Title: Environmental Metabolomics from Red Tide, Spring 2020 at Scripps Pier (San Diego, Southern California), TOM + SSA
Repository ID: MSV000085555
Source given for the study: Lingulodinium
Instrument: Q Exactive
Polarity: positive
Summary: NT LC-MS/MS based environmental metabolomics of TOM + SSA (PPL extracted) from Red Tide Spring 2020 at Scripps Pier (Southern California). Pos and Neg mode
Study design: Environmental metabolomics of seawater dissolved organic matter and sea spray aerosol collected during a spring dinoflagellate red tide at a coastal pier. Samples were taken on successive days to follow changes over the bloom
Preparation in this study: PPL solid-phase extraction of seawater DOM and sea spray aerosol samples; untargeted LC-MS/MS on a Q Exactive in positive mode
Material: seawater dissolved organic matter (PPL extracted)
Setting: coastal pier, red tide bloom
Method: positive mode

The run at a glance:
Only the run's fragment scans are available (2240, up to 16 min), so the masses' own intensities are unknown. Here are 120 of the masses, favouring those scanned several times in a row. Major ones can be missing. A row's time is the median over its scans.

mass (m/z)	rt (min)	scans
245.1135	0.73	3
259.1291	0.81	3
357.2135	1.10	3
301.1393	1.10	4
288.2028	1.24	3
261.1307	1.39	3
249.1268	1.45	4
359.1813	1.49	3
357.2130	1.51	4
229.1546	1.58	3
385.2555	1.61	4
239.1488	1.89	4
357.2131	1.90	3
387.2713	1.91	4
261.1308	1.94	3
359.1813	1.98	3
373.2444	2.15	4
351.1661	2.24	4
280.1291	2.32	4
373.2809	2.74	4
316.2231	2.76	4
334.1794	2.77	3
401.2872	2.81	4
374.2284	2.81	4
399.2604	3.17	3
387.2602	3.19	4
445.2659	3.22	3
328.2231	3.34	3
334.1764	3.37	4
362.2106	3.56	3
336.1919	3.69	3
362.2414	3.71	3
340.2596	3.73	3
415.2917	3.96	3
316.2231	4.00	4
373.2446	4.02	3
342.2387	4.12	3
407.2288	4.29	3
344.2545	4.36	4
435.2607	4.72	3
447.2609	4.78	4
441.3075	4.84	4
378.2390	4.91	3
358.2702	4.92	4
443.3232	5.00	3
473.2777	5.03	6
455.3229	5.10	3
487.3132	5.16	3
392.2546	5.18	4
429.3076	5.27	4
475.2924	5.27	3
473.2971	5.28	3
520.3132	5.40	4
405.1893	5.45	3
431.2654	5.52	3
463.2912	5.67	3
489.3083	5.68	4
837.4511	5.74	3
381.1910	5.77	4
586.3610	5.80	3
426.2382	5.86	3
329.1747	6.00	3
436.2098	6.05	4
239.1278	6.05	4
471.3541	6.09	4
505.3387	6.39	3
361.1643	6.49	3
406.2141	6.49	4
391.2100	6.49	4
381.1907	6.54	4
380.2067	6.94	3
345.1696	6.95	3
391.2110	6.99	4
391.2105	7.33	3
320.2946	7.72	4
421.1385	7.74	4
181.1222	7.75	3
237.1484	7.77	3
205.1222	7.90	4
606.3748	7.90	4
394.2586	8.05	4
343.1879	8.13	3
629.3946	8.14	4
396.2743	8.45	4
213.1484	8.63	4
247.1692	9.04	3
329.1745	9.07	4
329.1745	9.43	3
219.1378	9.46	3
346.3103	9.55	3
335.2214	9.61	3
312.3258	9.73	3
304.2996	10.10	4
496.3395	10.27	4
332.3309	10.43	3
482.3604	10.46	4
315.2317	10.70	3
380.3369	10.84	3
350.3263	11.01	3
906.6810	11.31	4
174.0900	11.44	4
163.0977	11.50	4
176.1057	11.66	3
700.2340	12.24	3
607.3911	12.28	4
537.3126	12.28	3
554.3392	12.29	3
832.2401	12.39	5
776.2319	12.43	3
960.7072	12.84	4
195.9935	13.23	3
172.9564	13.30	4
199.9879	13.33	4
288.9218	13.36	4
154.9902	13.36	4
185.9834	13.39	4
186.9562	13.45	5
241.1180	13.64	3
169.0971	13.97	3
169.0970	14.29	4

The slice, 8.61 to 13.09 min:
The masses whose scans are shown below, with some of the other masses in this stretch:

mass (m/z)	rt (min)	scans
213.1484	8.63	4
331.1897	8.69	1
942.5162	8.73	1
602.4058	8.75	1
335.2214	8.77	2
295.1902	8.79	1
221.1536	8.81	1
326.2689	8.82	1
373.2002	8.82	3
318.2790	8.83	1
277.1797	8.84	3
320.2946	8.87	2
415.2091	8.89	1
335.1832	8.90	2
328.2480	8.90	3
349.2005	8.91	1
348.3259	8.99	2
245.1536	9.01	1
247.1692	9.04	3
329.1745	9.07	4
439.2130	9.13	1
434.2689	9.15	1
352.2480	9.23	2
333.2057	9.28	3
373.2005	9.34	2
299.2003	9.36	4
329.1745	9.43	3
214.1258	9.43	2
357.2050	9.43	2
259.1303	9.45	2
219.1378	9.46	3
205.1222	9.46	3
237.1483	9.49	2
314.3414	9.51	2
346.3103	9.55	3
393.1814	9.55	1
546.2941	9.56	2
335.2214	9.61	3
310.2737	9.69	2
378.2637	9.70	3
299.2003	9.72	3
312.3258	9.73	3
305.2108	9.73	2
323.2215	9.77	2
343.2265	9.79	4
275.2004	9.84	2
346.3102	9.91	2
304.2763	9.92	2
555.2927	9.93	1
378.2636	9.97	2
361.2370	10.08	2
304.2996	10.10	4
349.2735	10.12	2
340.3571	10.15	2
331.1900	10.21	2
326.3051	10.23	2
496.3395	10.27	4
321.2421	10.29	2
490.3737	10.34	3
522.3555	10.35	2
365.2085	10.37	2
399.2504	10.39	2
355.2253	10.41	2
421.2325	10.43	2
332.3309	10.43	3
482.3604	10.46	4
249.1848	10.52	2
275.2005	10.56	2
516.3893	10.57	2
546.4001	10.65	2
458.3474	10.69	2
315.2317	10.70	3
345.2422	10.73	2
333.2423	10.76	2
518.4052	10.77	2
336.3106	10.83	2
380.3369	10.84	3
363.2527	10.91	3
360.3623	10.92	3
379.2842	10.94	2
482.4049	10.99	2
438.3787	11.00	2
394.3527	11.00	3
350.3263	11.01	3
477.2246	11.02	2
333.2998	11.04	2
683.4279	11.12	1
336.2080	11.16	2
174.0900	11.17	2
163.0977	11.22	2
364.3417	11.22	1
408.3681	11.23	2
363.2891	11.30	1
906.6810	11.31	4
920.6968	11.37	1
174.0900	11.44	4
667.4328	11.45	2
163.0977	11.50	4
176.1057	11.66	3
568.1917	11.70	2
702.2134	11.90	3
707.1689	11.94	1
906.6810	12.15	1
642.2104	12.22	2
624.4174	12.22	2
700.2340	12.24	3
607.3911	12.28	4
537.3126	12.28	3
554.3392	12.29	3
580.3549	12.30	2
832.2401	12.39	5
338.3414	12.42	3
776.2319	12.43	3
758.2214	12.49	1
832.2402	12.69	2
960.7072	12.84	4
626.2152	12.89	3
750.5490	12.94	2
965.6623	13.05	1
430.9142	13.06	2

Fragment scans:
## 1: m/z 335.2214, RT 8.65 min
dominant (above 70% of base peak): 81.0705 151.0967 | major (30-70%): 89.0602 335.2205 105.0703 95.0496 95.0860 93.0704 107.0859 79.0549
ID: Composition C20H31O4+; not identified further. (p = 1.00).
Annotated peaks: 79.0549 = C6H7+ | 81.0705 = C6H9+ | 93.0704 = C7H9+ | 95.0496 = C6H7O+ | 95.0860 = C7H11+ | 105.0703 = C8H9+ | 107.0859 = C8H11+ | 151.0967 = C6H15O4+ (C14H16 lost) | 335.2205 = precursor

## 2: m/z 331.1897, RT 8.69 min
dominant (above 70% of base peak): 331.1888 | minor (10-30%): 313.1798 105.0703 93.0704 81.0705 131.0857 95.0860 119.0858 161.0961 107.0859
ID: Level 3: related to the [M+H]+ ion of Canrenoic acid, CC12CCC(=O)C=C1C=CC1C2CCC2(C)C1CCC2(O)CCC(=O)O, with -C2H4 (-28.0313 Da). Likely C20H26O4, observed as [M+H]+. The formula is firmer than the structure.
Annotated peaks: 81.0705 = C6H9+ | 93.0704 = C7H9+ | 95.0860 = C7H11+ | 105.0703 = C8H9+ | 107.0859 = C8H11+ | 119.0858 = C9H11+ | 131.0857 = C10H11+ | 161.0961 = C11H13O+ (C9H14O3 lost) | 331.1888 = precursor

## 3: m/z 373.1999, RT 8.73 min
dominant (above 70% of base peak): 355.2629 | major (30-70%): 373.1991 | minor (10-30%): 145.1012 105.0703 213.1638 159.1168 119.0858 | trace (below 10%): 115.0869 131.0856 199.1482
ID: Ion formula probably C22H29O5+. A better scan would help confirm this.

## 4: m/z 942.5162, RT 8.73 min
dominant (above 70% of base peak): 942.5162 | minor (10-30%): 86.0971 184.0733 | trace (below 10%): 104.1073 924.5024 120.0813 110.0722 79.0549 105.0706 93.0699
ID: Low-mass fragments fit 105.0706 C8H9+, 104.1073 C5H14NO+, 93.0699 C7H9+, 86.0971 C5H12N+.

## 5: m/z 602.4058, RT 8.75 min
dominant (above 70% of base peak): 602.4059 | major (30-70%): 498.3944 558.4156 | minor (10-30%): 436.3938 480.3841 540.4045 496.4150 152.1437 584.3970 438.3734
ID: Level 4: C35H56NO7+.
Annotated peaks: 152.1437 = C10H18N+ | 436.3938 = C31H50N+ (C4H6O7 lost) | 438.3734 = C30H48NO+ (C5H8O6 lost) | 480.3841 = C32H50NO2+ (C3H6O5 lost) | 496.4150 = C33H54NO2+ (C2H2O5 lost) | 498.3944 = C32H52NO3+ (C3H4O4 lost) | 540.4045 = C34H54NO4+ (CH2O3 lost) | 558.4156 = C34H56NO5+ (CO2 lost) | 584.3970 = C35H54NO6+ (H2O lost) | 602.4059 = precursor

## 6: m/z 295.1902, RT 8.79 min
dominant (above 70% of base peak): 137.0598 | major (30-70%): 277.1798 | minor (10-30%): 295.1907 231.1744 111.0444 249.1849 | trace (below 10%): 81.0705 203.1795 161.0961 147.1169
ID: Likely formula C17H26O4 ([M+H]+, ion C17H27O4+). (p = 0.85).
Annotated peaks: 81.0705 = C6H9+ | 111.0444 = C6H7O2+ (C11H20O2 lost) | 137.0598 = C8H9O2+ (C9H18O2 lost) | 147.1169 = C11H15+ (C6H12O4 lost) | 161.0961 = C11H13O+ (C6H14O3 lost) | 203.1795 = C15H23+ (C2H4O4 lost) | 231.1744 = C16H23O+ (CH2O2 + H2O lost) | 249.1849 = C16H25O2+ (CH2O2 lost) | 277.1798 = C17H25O3+ (H2O lost) | 295.1907 = precursor

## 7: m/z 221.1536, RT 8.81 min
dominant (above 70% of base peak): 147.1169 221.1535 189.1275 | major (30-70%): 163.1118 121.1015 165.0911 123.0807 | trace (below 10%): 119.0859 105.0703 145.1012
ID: Composition C14H21O2+; not identified further. (p = 1.00).
Annotated peaks: 105.0703 = C8H9+ (C6H12O2 lost) | 119.0859 = C9H11+ (C5H10O2 lost) | 121.1015 = C9H13+ (C5H8O2 lost) | 123.0807 = C8H11O+ (C6H10O lost) | 145.1012 = C11H13+ (C3H8O2 lost) | 147.1169 = C11H15+ (C3H6O2 lost) | 163.1118 = C11H15O+ (C3H6O lost) | 165.0911 = C10H13O2+ (C4H8 lost) | 189.1275 = C13H17O+ (CH4O lost) | 221.1535 = precursor

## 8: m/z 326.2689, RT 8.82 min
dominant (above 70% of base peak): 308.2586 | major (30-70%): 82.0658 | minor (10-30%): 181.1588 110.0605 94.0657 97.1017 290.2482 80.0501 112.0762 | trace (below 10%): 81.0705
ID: Composition C19H36NO3+; not identified further. (p = 0.99).
Annotated peaks: 80.0501 = C5H6N+ | 81.0705 = C6H9+ | 82.0658 = C5H8N+ | 94.0657 = C6H8N+ | 97.1017 = C7H13+ | 110.0605 = C6H8NO+ | 112.0762 = C6H10NO+ | 181.1588 = C12H21O+ (C7H15NO2 lost) | 290.2482 = C19H32NO+ (2 H2O lost) | 308.2586 = C19H34NO2+ (H2O lost)

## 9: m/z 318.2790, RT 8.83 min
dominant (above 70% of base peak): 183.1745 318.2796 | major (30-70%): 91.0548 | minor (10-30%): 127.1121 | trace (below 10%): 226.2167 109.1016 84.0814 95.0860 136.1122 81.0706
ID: Composition C21H36NO+; not identified further. (p = 1.00). Likely class: Benzene and substituted derivatives.
Annotated peaks: 84.0814 = C5H10N+ | 91.0548 = C7H7+ | 95.0860 = C7H11+ | 109.1016 = C8H13+ | 127.1121 = C8H15O+ (C13H21N lost) | 136.1122 = C9H14N+ (C12H22O lost) | 183.1745 = C12H23O+ (C9H13N lost) | 226.2167 = C14H28NO+ (C7H8 lost) | 318.2796 = precursor

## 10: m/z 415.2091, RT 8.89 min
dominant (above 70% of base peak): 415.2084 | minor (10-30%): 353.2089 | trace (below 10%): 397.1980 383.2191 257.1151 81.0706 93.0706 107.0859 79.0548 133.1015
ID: Low-mass fragments fit 133.1015 C10H13+, 107.0859 C8H11+, 93.0706 C7H9+, 79.0548 C6H7+.

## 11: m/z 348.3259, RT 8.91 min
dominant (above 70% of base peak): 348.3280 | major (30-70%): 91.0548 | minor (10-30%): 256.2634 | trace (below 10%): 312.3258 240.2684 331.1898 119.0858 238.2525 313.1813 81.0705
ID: Composition C23H42NO+; not identified further. (p = 1.00). Likely class: Benzene and substituted derivatives.
Annotated peaks: 91.0548 = C7H7+ | 240.2684 = C16H34N+ (C7H8O lost) | 256.2634 = C16H34NO+ (C7H8 lost) | 348.3280 = precursor

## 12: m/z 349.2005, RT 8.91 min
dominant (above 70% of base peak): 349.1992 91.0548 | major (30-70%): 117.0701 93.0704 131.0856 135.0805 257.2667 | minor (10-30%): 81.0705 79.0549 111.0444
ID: [M+H]+ of C20H28O5. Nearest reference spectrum 2(3H)-Furanone, 5-[4-[1-(acetyloxy)-4-oxo-5-[(2Z)-2-penten-1-yl]-2-cyclopenten-1-yl]butyl]dihydro-, CCC=CCC1C(=O)C=CC1(CCCCC1CCC(=O)O1)OC(C)=O; the fit is partial, so an isomer is as likely.
Annotated peaks: 79.0549 = C6H7+ | 81.0705 = C6H9+ | 91.0548 = C7H7+ | 93.0704 = C7H9+ | 117.0701 = C9H9+ | 131.0856 = C10H11+ | 349.1992 = precursor

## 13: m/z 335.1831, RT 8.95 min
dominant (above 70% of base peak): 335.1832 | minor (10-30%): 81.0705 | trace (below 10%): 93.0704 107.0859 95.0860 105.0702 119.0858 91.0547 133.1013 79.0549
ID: Ion formula probably C17H28NaO5+. (p = 0.59).
Annotated peaks: 79.0549 = C6H7+ | 81.0705 = C6H9+ | 91.0547 = C7H7+ | 93.0704 = C7H9+ | 95.0860 = C7H11+ | 105.0702 = C8H9+ | 107.0859 = C8H11+ | 119.0858 = C9H11+ | 133.1013 = C10H13+ | 335.1832 = precursor

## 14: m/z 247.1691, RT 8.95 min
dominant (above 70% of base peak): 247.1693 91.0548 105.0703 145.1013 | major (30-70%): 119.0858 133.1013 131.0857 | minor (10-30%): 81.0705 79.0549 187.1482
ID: Composition C16H23O2+; not identified further. (p = 1.00).
Annotated peaks: 79.0549 = C6H7+ (C10H16O2 lost) | 81.0705 = C6H9+ (C10H14O2 lost) | 91.0548 = C7H7+ (C9H16O2 lost) | 105.0703 = C8H9+ (C8H14O2 lost) | 119.0858 = C9H11+ (C7H12O2 lost) | 131.0857 = C10H11+ (C6H12O2 lost) | 133.1013 = C10H13+ (C6H10O2 lost) | 145.1013 = C11H13+ (C5H10O2 lost) | 187.1482 = C14H19+ (C2H4O2 lost) | 247.1693 = precursor

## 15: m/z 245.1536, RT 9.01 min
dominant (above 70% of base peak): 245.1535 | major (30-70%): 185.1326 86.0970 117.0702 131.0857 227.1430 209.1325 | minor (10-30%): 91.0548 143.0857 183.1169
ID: Losses from the precursor: H2O to 227.1430, 2 H2O to 209.1325, C2H4O2 to 185.1326. Low-mass fragments fit 143.0857 C11H11+, 131.0857 C10H11+, 117.0702 C9H9+, 91.0548 C7H7+, 86.0970 C5H12N+.

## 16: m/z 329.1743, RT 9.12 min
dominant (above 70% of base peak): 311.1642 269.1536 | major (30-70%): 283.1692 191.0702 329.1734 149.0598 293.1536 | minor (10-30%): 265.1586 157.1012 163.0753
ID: Composition C20H25O4+; not identified further. (p = 1.00).
Annotated peaks: 149.0598 = C9H9O2+ (C11H16O2 lost) | 157.1012 = C12H13+ (C8H12O4 lost) | 163.0753 = C10H11O2+ (C10H14O2 lost) | 191.0702 = C11H11O3+ (C9H14O lost) | 265.1586 = C19H21O+ (CH2O2 + H2O lost) | 269.1536 = C18H21O2+ (C2H4O2 lost) | 283.1692 = C19H23O2+ (CH2O2 lost) | 293.1536 = C20H21O2+ (2 H2O lost) | 311.1642 = C20H23O3+ (H2O lost) | 329.1734 = precursor

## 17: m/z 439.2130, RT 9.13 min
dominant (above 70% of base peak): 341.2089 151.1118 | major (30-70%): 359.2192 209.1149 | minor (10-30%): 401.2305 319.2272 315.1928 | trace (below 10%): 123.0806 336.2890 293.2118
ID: Low-mass fragments fit 151.1118 C10H15O+, 123.0806 C8H11O+.

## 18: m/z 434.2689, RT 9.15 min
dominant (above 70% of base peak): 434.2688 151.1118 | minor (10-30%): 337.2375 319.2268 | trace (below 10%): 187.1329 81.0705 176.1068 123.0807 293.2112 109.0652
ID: Candidate ion formulas, none certain: C28H36NO3+, score 0.85. Top candidate: [M+H]+ of C28H35NO3. If C28H36NO3+: assigned product ions: 319.2268 C20H31O3+, 293.2112 C18H29O3+, 187.1329 C10H19O3+, 176.1068 C11H14NO+, 151.1118 C10H15O+, 123.0807 C8H11O+, 109.0652 C7H9O+, 81.0705 C6H9+.

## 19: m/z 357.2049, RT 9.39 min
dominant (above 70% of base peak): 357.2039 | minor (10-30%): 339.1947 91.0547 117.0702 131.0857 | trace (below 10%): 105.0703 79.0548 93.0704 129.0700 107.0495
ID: Losses from the precursor: H2O to 339.1947. Low-mass fragments fit 131.0857 C10H11+, 129.0700 C10H9+, 117.0702 C9H9+, 107.0495 C7H7O+, 105.0703 C8H9+, 93.0704 C7H9+, 91.0547 C7H7+, 79.0548 C6H7+.

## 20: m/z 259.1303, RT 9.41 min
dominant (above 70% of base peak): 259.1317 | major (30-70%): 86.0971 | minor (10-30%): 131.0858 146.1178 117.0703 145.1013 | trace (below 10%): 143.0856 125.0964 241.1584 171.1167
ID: Low-mass fragments fit 146.1178 C7H16NO2+, 145.1013 C11H13+, 131.0858 C10H11+, 125.0964 C8H13O+, 117.0703 C9H9+, 86.0971 C5H12N+.

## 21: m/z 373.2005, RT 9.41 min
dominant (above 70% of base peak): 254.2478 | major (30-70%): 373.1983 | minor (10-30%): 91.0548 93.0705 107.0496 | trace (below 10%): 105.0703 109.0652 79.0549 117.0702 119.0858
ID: Composition C22H29O5+; not identified further. Much of the strong signal is not assigned to this ion.

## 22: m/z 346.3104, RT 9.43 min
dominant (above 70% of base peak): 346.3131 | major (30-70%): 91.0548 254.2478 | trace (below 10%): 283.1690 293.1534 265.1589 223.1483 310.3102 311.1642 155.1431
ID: [M]+ of C23H40NO; a weak lead is CC(=O)CCCCCCCCCCCC[N+](C)(C)Cc1ccccc1 or something close to it. (p = 0.61).
Annotated peaks: 91.0548 = C7H7+ | 155.1431 = C10H19O+ (C13H21N lost) | 254.2478 = C16H32NO+ (C7H8 lost) | 346.3131 = precursor

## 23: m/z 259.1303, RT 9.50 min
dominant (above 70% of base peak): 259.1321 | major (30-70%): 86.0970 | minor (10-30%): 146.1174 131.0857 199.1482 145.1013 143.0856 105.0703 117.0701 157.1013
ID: Low-mass fragments fit 146.1174 C7H16NO2+, 145.1013 C11H13+, 131.0857 C10H11+, 117.0701 C9H9+, 105.0703 C8H9+, 86.0970 C5H12N+.

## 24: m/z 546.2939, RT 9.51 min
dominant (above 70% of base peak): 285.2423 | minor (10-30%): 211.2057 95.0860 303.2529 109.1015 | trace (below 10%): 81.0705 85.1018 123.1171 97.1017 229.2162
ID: Tentatively the lipid SQMG 14:0 (C23H44O11S, [M+NH4]+). (p = 0.67).
Annotated peaks: 81.0705 = C6H9+ | 85.1018 = C6H13+ | 95.0860 = C7H11+ | 97.1017 = C7H13+ | 109.1015 = C8H13+ | 123.1171 = C9H15+ | 211.2057 = C14H27O+ | 229.2162 = C14H29O2+ | 285.2423 = C17H33O3+ | 303.2529 = C17H35O4+

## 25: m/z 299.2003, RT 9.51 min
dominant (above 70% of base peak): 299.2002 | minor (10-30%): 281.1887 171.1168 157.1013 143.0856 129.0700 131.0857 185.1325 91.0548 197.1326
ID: Composition C20H27O2+; not identified further. (p = 1.00).
Annotated peaks: 91.0548 = C7H7+ | 129.0700 = C10H9+ (C10H18O2 lost) | 131.0857 = C10H11+ (C10H16O2 lost) | 143.0856 = C11H11+ (C9H16O2 lost) | 157.1013 = C12H13+ (C8H14O2 lost) | 171.1168 = C13H15+ (C7H12O2 lost) | 185.1325 = C14H17+ (C6H10O2 lost) | 197.1326 = C15H17+ (C5H10O2 lost) | 299.2002 = precursor

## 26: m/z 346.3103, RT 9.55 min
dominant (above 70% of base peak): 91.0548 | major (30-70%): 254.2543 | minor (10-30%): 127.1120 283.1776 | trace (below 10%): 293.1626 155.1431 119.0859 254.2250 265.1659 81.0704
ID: Likely formula C23H40NO ([M]+, ion C23H40NO+). (p = 0.83).
Annotated peaks: 81.0704 = C6H9+ | 91.0548 = C7H7+ | 119.0859 = C9H11+ | 127.1120 = C8H15O+ | 155.1431 = C10H19O+ (C13H21N lost)
Structure candidates for C23H40NO [M]+, most likely first: CC(=O)CCCCCCCCCCCC[N+](C)(C)Cc1ccccc1 0.06 | CCCCCCCCCCCC(=O)CC[N+](C)(C)Cc1ccccc1 (in silico) 0.04 | CCCCCCCCC(=O)CCCCC[N+](C)(C)Cc1ccccc1 (in silico) 0.03 | not listed 0.87

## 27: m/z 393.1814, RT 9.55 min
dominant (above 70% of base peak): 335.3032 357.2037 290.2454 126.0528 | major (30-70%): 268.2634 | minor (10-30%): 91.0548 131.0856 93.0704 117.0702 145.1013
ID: Ion formula probably C20H31ClNaO4+. A better scan would help confirm this. (p = 0.56).
Annotated peaks: 91.0548 = C7H7+ | 93.0704 = C7H9+ | 117.0702 = C9H9+ | 131.0856 = C10H11+ | 145.1013 = C11H13+ | 357.2037 = C20H30NaO4+ (HCl lost)

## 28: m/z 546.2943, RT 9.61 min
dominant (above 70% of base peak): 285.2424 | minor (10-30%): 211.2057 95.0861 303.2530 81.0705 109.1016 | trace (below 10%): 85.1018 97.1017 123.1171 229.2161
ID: Tentatively the lipid SQMG 14:0 (C23H44O11S, [M+NH4]+). (p = 0.67).
Annotated peaks: 81.0705 = C6H9+ | 85.1018 = C6H13+ | 95.0861 = C7H11+ | 97.1017 = C7H13+ | 109.1016 = C8H13+ | 123.1171 = C9H15+ | 211.2057 = C14H27O+ | 229.2161 = C14H29O2+ | 285.2424 = C17H33O3+ | 303.2530 = C17H35O4+

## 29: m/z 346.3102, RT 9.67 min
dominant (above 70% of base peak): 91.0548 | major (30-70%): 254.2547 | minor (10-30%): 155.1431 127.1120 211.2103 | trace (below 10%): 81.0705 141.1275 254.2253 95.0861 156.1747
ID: Likely formula C23H40NO ([M]+, ion C23H40NO+). (p = 0.84). Likely class: Benzene and substituted derivatives.
Annotated peaks: 81.0705 = C6H9+ | 91.0548 = C7H7+ | 95.0861 = C7H11+ | 127.1120 = C8H15O+ | 141.1275 = C9H17O+ | 155.1431 = C10H19O+ (C13H21N lost) | 156.1747 = C10H22N+ (C13H18O lost)
Structure candidates for C23H40NO [M]+, most likely first: CC(=O)CCCCCCCCCCCC[N+](C)(C)Cc1ccccc1 0.06 | CCCCCCCCCCCC(=O)CC[N+](C)(C)Cc1ccccc1 (in silico) 0.04 | CCCCCCCCC(=O)CCCCC[N+](C)(C)Cc1ccccc1 (in silico) 0.03 | not listed 0.87

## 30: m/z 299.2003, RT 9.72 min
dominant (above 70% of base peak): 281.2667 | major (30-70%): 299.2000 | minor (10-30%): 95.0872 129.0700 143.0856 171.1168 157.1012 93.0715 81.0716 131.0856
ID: Composition C20H27O2+; not identified further. (p = 1.00).
Annotated peaks: 129.0700 = C10H9+ (C10H18O2 lost) | 131.0856 = C10H11+ (C10H16O2 lost) | 143.0856 = C11H11+ (C9H16O2 lost) | 157.1012 = C12H13+ (C8H14O2 lost) | 171.1168 = C13H15+ (C7H12O2 lost) | 299.2000 = precursor

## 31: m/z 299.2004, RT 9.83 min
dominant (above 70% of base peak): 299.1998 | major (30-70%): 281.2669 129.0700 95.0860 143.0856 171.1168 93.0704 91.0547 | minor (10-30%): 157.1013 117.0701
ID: Composition C20H27O2+; not identified further. (p = 1.00).
Annotated peaks: 91.0547 = C7H7+ | 93.0704 = C7H9+ | 95.0860 = C7H11+ | 117.0701 = C9H9+ (C11H18O2 lost) | 129.0700 = C10H9+ (C10H18O2 lost) | 143.0856 = C11H11+ (C9H16O2 lost) | 157.1013 = C12H13+ (C8H14O2 lost) | 171.1168 = C13H15+ (C7H12O2 lost) | 299.1998 = precursor

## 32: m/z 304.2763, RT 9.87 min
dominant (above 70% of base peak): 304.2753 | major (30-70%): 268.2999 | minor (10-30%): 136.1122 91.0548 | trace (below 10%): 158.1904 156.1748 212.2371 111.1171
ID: Losses from the precursor: HCl to 268.2999. Low-mass fragments fit 158.1904 C10H24N+, 156.1748 C10H22N+, 136.1122 C9H14N+, 91.0548 C7H7+. Candidate ion formulas, none certain: C18H39ClN+, score 0.12.

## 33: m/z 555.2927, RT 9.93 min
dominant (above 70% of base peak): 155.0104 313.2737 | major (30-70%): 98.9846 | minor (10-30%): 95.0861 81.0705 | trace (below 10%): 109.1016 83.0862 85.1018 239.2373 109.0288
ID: Likely the lipid LPI 16:0 (C25H49O12P, [M+H-H2O]+). (p = 0.82).
Annotated peaks: 81.0705 = C6H9+ | 83.0862 = C6H11+ | 85.1018 = C6H13+ | 95.0861 = C7H11+ | 98.9846 = H4O4P+ | 109.0288 = C6H5O2+ | 109.1016 = C8H13+ | 155.0104 = C3H8O5P+ | 239.2373 = C16H31O+ | 313.2737 = C19H37O3+

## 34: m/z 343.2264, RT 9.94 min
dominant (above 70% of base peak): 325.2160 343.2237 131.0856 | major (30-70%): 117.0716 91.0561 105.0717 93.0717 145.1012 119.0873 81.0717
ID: Losses from the precursor: H2O to 325.2160. Low-mass fragments fit 145.1012 C11H13+, 131.0856 C10H11+.

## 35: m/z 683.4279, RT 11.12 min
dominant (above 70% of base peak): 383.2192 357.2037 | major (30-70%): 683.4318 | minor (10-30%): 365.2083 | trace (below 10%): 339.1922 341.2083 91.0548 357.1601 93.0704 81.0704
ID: Ion formula probably C42H60NaO6+. (p = 0.61).
Annotated peaks: 91.0548 = C7H7+ | 93.0704 = C7H9+ | 341.2083 = C20H30NaO3+ | 357.2037 = C20H30NaO4+ | 365.2083 = C22H30NaO3+ | 383.2192 = C22H32NaO4+ | 683.4318 = precursor

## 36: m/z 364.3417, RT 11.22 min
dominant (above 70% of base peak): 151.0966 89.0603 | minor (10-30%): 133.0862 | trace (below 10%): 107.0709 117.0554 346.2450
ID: [M+NH4]+ of C20H42O4; a weak lead is 2-[2-(2-tetradecoxyethoxy)ethoxy]ethanol, CCCCCCCCCCCCCCOCCOCCOCCO or something close to it. (p = 0.60). Likely class: Organooxygen compounds.
Annotated peaks: 107.0709 = C4H11O3+ | 117.0554 = C5H9O3+ | 151.0966 = C6H15O4+

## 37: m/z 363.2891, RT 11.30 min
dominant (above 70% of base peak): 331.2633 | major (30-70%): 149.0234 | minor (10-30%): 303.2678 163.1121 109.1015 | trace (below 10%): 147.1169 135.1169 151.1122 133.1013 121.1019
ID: Likely formula C23H38O3 ([M+H]+, ion C23H39O3+). (p = 0.85).
Annotated peaks: 109.1015 = C8H13+ | 121.1019 = C9H13+ | 133.1013 = C10H13+ | 135.1169 = C10H15+ | 147.1169 = C11H15+ | 151.1122 = C10H15O+ | 163.1121 = C11H15O+ | 331.2633 = C22H35O2+ (CH4O lost)

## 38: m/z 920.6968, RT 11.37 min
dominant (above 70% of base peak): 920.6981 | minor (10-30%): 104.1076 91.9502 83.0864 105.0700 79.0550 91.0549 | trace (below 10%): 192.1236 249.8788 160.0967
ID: Low-mass fragments fit 160.0967 C7H14NO3+, 105.0700 C8H9+, 104.1076 C5H14NO+, 91.0549 C7H7+.

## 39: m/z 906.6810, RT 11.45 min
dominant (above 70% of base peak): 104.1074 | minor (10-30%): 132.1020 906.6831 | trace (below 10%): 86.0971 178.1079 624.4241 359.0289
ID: Low-mass fragments fit 132.1020 C6H14NO2+, 104.1074 C5H14NO+, 86.0971 C5H12N+.

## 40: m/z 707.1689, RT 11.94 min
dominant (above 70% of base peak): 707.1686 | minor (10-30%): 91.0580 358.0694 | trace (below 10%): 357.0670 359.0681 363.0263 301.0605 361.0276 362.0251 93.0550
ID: Low-mass fragments fit 93.0550 C3H9O3+.

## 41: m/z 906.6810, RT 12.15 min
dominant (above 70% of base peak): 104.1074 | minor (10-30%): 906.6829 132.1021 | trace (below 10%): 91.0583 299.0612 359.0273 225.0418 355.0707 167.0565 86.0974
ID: Low-mass fragments fit 167.0565 C6H7N4O2+, 132.1021 C6H14NO2+, 104.1074 C5H14NO+.

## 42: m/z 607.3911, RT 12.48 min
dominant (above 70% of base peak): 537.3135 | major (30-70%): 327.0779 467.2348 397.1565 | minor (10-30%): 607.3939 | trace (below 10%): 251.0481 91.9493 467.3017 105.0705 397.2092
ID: Likely formula C38H55O4P ([M+H]+, ion C38H56O4P+). (p = 0.87). Likely class: Organic phosphoric acids and derivatives.
Annotated peaks: 251.0481 = C12H12O4P+ | 327.0779 = C18H16O4P+ | 397.1565 = C23H26O4P+ | 467.2348 = C28H36O4P+ (C10H20 lost) | 537.3135 = C33H46O4P+ (C5H10 lost) | 607.3939 = precursor
Structure candidates for C38H55O4P [M+H]+, most likely first: CCC(C)(C)c1ccc(OP(=O)(Oc2ccccc2)Oc2ccc(C(C)(C)CC)cc2C(C)(C)CC)c(C(C)(C)CC)c1 (in silico) 0.10 | CCC(C)(C)c1ccc(OP(=O)(Oc2ccc(C(C)(C)CC)cc2)Oc2ccc(C(C)(C)CC)cc2C(C)(C)CC)cc1 (in silico) 0.06 | not listed 0.84

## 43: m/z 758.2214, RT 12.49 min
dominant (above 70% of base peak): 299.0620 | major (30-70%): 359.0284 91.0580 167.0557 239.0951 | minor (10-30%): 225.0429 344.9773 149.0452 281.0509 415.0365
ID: Low-mass fragments fit 149.0452 C5H9O5+.

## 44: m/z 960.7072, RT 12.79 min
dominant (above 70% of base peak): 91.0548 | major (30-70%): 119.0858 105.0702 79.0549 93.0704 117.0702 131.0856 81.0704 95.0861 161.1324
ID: Ion formula probably C63H94NO6+.
Annotated peaks: 79.0549 = C6H7+ | 81.0704 = C6H9+ | 91.0548 = C7H7+ | 93.0704 = C7H9+ | 95.0861 = C7H11+ | 105.0702 = C8H9+ | 117.0702 = C9H9+ | 119.0858 = C9H11+ | 131.0856 = C10H11+ | 161.1324 = C12H17+

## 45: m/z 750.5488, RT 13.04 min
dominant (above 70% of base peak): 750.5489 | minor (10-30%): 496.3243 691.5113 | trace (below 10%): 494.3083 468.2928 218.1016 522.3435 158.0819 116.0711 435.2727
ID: Low-mass fragments fit 158.0819 C7H12NO3+, 116.0711 C5H10NO2+. Candidate ion formulas, none certain: C41H77NNaO9+, score 0.18.

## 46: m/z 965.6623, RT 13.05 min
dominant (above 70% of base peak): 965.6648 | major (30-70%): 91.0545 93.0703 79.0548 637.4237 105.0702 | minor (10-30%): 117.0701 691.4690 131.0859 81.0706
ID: Low-mass fragments fit 131.0859 C10H11+, 117.0701 C9H9+, 105.0702 C8H9+, 93.0703 C7H9+, 91.0545 C7H7+, 79.0548 C6H7+.

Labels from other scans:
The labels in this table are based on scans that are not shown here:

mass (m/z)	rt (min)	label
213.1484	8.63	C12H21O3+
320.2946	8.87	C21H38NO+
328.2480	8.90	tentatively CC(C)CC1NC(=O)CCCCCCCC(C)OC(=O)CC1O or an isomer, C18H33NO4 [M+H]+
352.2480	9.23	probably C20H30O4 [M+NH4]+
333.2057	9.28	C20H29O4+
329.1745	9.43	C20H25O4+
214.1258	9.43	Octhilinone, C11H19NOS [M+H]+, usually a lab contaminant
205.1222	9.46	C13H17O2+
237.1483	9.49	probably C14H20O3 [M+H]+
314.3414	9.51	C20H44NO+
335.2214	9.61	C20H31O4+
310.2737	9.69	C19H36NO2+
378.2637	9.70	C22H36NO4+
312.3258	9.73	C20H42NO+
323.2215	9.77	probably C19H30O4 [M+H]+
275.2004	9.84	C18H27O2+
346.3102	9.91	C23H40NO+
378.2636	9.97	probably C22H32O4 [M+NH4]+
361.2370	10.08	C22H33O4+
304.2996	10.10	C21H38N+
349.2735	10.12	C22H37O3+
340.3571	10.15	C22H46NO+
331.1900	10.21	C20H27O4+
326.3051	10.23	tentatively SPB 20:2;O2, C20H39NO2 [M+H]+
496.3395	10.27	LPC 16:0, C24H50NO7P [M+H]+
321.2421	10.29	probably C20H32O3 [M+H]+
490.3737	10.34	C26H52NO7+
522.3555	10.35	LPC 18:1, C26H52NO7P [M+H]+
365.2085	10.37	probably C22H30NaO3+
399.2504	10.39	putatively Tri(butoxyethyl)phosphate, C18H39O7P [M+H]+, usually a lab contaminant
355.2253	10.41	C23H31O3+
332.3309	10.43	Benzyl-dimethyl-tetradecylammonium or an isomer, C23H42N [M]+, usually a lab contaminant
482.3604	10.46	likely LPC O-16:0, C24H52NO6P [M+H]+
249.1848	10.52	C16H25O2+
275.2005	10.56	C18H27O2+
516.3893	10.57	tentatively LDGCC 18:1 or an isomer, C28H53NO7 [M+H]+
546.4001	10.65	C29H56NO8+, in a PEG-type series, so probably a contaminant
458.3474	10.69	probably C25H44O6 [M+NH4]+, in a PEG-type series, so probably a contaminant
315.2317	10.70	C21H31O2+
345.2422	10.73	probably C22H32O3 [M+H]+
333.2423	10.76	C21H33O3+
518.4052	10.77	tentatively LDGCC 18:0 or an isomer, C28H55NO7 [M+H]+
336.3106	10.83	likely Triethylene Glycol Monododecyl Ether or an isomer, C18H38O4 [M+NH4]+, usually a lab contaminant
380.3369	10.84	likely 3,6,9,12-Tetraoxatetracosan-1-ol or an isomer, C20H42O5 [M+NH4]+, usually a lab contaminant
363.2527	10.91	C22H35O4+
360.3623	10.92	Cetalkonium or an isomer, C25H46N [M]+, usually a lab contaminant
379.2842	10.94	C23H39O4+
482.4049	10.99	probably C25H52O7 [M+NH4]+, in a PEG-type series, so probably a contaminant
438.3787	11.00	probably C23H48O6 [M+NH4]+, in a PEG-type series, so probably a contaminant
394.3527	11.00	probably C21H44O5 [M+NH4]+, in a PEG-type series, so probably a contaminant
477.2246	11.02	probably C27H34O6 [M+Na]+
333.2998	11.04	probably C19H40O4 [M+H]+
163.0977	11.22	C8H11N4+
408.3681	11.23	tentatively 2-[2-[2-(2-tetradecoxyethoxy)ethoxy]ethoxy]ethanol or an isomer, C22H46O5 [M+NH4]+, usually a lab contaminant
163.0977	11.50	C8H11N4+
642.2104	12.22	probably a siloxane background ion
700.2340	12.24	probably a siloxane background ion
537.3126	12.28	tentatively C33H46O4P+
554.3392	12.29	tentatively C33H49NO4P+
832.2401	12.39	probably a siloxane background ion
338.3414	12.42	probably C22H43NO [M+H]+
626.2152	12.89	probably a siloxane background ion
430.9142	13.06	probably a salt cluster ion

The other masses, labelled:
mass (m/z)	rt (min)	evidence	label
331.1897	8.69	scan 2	probably C20H26O4 [M+H]+
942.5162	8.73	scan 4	unlabelled
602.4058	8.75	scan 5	C35H56NO7+
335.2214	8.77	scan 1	C20H31O4+
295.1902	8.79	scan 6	probably C17H26O4 [M+H]+
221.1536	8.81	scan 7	C14H21O2+
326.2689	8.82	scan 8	C19H36NO3+
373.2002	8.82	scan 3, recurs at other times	tentatively C22H29O5+ (perhaps background, or a peak's tail)
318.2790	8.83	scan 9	C21H36NO+
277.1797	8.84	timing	probably [M+H-H2O]+ of the molecule that gives 295.1902 (C17H26O4)
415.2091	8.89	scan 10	unlabelled
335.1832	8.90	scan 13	tentatively C17H28NaO5+
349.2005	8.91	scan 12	tentatively 2(3H)-Furanone, 5-[4-[1-(acetyloxy)-4-oxo-5-[(2Z)-2-penten-1-yl]-2-cyclopenten-1-yl]butyl]dihydro- or an isomer, C20H28O5 [M+H]+
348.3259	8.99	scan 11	C23H42NO+
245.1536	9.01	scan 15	unlabelled
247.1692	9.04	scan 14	C16H23O2+
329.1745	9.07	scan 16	C20H25O4+
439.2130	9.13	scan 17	unlabelled
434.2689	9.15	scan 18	unlabelled
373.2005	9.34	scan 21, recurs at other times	probably C22H29O5+ (the spectrum may be mixed) (perhaps background, or a peak's tail)
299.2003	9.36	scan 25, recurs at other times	C20H27O2+ (perhaps background, or a peak's tail)
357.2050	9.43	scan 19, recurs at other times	unlabelled (perhaps background, or a peak's tail)
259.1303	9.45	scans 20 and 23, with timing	probably [M+Na]+ of the molecule that gives 237.1483 (C14H20O3)
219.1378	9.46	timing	probably [M+H-H2O]+ of the molecule that gives 237.1483 (C14H20O3)
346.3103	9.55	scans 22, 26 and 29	tentatively CC(=O)CCCCCCCCCCCC[N+](C)(C)Cc1ccccc1 or an isomer, C23H40NO [M]+, usually a lab contaminant
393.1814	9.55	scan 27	tentatively C20H31ClNaO4+
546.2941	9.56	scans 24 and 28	tentatively SQMG 14:0, C23H44O11S [M+NH4]+
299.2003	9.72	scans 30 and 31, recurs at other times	C20H27O2+ (perhaps background, or a peak's tail)
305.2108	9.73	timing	probably [M+H-H2O]+ of the molecule that gives 323.2215 (C19H30O4)
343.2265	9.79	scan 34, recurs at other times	unlabelled (perhaps background, or a peak's tail)
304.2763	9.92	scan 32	unlabelled
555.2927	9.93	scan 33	likely LPI 16:0, C25H49O12P [M+H-H2O]+
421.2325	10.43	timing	probably [M+Na]+ of the molecule that gives 399.2504 (putatively Tri(butoxyethyl)phosphate), usually a lab contaminant
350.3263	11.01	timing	probably [M+NH4]+ of the molecule that gives 333.2998 (C19H40O4)
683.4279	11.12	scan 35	tentatively C42H60NaO6+
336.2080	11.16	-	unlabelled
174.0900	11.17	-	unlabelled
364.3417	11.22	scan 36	tentatively 2-[2-(2-tetradecoxyethoxy)ethoxy]ethanol or an isomer, C20H42O4 [M+NH4]+, usually a lab contaminant
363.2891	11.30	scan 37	probably C23H38O3 [M+H]+
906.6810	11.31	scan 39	unlabelled
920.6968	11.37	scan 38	unlabelled
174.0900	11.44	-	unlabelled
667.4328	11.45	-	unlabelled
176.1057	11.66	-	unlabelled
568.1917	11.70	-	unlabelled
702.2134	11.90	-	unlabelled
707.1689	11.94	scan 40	unlabelled
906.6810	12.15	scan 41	unlabelled
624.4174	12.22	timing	probably [M+NH4]+ of the molecule that gives 607.3911 (C38H55O4P)
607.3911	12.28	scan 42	probably C38H55O4P [M+H]+
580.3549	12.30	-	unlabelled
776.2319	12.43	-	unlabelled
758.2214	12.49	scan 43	unlabelled
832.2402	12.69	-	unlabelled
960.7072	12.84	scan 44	tentatively C63H94NO6+
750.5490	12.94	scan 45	unlabelled
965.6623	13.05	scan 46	unlabelled

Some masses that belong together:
- At 8.79 min, 2 masses probably come from one molecule, C17H26O4: 295.1902 [M+H]+ and 277.1797 [M+H-H2O]+.
- At 9.49 min, 3 masses probably come from one molecule, C14H20O3: 237.1483 [M+H]+, 259.1303 [M+Na]+ and 219.1378 [M+H-H2O]+.
- At 9.77 min, 2 masses probably come from one molecule, C19H30O4: 323.2215 [M+H]+ and 305.2108 [M+H-H2O]+.
- At 10.39 min, 2 masses probably come from one molecule, putatively Tri(butoxyethyl)phosphate (C18H39O7P), usually a lab contaminant: 399.2504 [M+H]+ and 421.2325 [M+Na]+.
- At 11.04 min, 2 masses probably come from one molecule, C19H40O4: 333.2998 [M+H]+ and 350.3263 [M+NH4]+.
- At 12.28 min, 2 masses probably come from one molecule, C38H55O4P: 607.3911 [M+H]+ and 624.4174 [M+NH4]+.